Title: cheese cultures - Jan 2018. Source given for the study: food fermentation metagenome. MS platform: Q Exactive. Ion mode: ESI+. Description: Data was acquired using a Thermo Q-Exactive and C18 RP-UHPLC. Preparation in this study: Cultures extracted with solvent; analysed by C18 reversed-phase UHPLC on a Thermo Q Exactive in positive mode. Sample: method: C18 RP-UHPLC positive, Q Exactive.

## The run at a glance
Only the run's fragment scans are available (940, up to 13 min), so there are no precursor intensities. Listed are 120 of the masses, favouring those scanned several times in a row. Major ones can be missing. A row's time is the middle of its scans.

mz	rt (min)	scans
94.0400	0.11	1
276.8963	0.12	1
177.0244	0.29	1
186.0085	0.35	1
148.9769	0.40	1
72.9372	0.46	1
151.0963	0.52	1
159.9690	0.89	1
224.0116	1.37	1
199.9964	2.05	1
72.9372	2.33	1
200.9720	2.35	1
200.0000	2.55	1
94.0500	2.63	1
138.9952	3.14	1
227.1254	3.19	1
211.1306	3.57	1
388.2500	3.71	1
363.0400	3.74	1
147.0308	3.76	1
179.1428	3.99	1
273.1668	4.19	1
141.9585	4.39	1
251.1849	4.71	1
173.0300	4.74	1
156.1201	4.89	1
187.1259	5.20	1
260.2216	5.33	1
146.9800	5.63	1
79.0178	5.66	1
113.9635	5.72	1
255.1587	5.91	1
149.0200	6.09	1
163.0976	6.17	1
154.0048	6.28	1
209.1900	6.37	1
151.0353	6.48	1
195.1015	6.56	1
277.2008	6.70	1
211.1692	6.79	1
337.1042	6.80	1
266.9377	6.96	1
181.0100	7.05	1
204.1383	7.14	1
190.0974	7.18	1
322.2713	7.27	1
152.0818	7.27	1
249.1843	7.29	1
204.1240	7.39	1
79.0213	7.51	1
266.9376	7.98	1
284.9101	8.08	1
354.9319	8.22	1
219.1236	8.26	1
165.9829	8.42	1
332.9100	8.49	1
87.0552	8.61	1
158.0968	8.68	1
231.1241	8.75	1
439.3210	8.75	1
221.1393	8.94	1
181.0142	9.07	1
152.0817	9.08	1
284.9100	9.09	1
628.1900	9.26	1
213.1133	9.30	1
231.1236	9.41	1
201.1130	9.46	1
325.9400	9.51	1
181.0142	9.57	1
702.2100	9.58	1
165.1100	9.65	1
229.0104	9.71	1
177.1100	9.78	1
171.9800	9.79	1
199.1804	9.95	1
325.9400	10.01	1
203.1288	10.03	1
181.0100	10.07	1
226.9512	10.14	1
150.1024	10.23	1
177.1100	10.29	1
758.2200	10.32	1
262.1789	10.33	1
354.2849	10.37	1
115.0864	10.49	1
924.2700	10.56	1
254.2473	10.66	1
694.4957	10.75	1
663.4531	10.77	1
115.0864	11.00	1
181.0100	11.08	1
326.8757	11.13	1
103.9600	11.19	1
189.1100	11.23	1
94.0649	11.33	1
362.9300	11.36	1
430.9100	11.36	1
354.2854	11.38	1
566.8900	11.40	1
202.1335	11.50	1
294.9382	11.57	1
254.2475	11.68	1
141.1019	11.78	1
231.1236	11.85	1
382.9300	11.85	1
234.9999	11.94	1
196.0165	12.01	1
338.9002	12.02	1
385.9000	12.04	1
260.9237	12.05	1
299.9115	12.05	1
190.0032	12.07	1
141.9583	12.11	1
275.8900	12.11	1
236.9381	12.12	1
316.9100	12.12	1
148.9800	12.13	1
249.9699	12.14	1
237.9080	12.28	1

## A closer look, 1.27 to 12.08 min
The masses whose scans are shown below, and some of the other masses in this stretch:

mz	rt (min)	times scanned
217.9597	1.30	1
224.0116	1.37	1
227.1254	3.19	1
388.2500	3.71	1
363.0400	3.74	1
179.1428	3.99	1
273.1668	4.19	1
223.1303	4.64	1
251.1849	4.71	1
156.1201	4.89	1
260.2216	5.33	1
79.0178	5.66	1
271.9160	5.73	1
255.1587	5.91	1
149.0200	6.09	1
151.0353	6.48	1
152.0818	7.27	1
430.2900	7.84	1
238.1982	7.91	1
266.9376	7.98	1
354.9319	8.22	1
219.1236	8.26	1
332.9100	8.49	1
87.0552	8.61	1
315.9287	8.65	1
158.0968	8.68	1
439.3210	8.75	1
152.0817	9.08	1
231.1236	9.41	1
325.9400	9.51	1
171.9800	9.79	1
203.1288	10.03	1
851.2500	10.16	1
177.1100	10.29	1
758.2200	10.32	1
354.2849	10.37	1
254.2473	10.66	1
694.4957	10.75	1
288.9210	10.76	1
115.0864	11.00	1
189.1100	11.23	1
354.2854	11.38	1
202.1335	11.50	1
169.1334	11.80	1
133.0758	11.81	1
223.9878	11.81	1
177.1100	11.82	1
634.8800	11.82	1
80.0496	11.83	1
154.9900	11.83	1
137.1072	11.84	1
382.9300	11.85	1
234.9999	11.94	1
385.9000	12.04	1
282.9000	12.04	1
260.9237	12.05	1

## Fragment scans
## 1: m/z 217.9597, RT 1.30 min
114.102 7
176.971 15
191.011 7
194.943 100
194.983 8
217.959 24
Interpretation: Likely inorganic or metal-containing ion.

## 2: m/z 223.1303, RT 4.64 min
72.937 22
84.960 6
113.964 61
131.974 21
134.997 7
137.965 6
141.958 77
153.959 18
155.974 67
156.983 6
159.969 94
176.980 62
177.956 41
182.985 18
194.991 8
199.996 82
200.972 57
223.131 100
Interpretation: Likely inorganic or metal-containing ion.

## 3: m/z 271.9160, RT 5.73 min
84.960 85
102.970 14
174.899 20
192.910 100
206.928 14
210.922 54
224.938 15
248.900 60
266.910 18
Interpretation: Likely inorganic or metal-containing ion.

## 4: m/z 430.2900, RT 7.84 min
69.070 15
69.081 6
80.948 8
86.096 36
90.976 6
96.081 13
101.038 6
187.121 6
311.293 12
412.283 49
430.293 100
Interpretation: No confident match or formula.

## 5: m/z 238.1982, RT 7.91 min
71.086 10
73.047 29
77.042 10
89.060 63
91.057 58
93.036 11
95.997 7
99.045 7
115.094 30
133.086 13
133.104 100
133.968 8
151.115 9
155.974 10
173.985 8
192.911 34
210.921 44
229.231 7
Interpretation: Unknown.

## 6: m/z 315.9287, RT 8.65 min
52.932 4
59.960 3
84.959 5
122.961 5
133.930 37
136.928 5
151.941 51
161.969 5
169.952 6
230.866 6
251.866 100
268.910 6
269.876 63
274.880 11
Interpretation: Likely inorganic or metal-containing ion.

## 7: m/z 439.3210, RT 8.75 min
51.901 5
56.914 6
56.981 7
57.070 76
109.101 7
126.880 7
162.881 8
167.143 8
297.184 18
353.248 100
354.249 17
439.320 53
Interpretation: Ion C29H43O3+, likely [M+H]+ of C29H42O3; structure open.
Peaks:
439.320 C29H43O3+ (precursor)
353.248 C24H33O2+ loss of C5H10O
297.184 C20H25O2+
167.143 C11H19O+
109.101 C8H13+
57.070 C4H9+

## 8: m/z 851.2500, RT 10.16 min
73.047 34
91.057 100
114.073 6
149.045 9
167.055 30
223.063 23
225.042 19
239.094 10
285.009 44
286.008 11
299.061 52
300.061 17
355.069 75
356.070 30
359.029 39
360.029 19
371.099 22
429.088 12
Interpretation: Likely siloxane background ion.

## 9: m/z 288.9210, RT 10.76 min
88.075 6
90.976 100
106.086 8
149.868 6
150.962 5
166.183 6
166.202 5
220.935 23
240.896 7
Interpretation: Likely inorganic or metal-containing ion.

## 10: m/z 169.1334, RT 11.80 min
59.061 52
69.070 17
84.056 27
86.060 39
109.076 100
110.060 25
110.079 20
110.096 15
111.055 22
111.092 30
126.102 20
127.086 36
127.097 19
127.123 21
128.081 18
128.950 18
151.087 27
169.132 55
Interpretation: Ion C9H17N2O+, likely [M+H]+ of C9H16N2O; structure open.
Peaks:
169.132 C9H17N2O+ (precursor)
127.123 C7H15N2+ loss of C2H2O
127.086 C6H11N2O+ loss of C3H6
111.092 C6H11N2+ loss of C3H6O
111.055 C5H7N2O+ loss of C4H10
110.096 C7H12N+ loss of C2H5NO
110.060 C6H8NO+ loss of C3H9N
109.076 C6H9N2+ loss of C3H8O
86.060 C4H8NO+ loss of C5H9N
69.070 C5H9+
59.061 C2H7N2+

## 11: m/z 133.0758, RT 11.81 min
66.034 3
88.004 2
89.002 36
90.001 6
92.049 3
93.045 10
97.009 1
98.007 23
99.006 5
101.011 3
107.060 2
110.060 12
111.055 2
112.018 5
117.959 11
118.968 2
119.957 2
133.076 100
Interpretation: Tentative composition C8H9N2+. Another ion of the same compound would help confirm this.

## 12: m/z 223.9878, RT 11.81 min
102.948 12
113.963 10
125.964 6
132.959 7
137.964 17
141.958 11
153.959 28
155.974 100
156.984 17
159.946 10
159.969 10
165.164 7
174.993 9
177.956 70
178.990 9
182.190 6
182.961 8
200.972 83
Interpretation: Likely inorganic or metal-containing ion.

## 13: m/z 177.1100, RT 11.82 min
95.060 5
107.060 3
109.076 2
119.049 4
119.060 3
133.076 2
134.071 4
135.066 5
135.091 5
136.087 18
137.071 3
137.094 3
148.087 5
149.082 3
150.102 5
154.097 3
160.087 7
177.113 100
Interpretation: Unassigned.

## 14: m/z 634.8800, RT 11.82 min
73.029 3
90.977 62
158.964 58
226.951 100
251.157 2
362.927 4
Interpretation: Likely salt cluster ion.

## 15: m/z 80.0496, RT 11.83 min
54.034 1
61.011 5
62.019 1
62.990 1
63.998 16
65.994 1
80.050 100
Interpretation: Ion formula C5H6N+; adduct and structure open. May be an in-source fragment.

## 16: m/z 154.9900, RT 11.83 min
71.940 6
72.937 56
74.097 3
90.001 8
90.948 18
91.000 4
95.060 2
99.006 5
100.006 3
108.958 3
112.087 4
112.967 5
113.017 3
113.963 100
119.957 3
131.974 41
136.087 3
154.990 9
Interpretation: Likely inorganic or metal-containing ion.

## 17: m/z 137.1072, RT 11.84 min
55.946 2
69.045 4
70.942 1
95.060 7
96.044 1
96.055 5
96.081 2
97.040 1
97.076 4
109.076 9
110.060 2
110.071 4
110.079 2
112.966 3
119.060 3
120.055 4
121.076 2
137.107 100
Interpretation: Ion C8H13N2+, likely [M+H]+ of C8H12N2; structure open.

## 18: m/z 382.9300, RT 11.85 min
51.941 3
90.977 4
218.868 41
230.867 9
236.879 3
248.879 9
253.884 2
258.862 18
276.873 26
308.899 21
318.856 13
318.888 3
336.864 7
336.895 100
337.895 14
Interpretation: Likely inorganic or metal-containing ion.

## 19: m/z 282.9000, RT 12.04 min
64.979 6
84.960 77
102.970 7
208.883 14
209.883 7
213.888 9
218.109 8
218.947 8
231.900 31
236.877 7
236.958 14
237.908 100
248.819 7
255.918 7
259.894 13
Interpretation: Likely inorganic or metal-containing ion.

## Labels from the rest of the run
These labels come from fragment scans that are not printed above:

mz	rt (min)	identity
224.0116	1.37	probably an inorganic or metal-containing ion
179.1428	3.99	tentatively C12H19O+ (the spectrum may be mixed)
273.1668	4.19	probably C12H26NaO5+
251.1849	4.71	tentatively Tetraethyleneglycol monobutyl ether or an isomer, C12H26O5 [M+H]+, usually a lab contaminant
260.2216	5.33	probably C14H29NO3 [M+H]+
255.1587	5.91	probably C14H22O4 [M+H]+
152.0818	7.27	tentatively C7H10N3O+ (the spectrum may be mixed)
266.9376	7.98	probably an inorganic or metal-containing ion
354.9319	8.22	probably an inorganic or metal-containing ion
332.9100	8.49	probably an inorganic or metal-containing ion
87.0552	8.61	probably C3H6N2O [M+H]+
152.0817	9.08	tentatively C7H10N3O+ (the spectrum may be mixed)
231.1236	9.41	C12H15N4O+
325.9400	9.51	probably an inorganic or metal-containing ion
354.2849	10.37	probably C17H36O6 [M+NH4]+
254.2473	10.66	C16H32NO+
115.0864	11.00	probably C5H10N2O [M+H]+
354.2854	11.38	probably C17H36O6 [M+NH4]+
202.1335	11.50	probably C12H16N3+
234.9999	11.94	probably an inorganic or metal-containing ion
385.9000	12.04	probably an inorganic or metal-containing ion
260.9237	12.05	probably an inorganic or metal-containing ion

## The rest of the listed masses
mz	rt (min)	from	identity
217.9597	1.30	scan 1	probably an inorganic or metal-containing ion
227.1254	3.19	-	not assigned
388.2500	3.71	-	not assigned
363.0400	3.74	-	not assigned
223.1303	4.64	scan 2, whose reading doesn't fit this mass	not assigned
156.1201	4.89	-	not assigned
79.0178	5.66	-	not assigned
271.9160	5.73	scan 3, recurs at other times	probably an inorganic or metal-containing ion (perhaps background, or a peak's tail)
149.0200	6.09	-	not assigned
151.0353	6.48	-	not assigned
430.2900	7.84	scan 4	not assigned
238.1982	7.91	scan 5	not assigned
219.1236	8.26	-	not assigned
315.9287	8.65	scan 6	probably an inorganic or metal-containing ion
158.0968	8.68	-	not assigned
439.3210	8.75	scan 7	probably C29H42O3 [M+H]+
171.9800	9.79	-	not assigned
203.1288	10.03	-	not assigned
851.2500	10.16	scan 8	probably a siloxane background ion
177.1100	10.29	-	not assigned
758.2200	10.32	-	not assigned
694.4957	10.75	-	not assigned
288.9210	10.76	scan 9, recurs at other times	probably an inorganic or metal-containing ion (perhaps background, or a peak's tail)
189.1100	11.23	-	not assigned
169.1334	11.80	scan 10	probably C9H16N2O [M+H]+
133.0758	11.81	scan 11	tentatively C8H9N2+
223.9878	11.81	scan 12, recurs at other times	probably an inorganic or metal-containing ion (perhaps background, or a peak's tail)
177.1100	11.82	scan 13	not assigned
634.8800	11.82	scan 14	probably a salt cluster ion
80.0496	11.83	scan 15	probably C5H6N+
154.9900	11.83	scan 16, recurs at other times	probably an inorganic or metal-containing ion (perhaps background, or a peak's tail)
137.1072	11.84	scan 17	probably C8H12N2 [M+H]+
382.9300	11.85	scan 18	probably an inorganic or metal-containing ion
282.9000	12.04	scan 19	probably an inorganic or metal-containing ion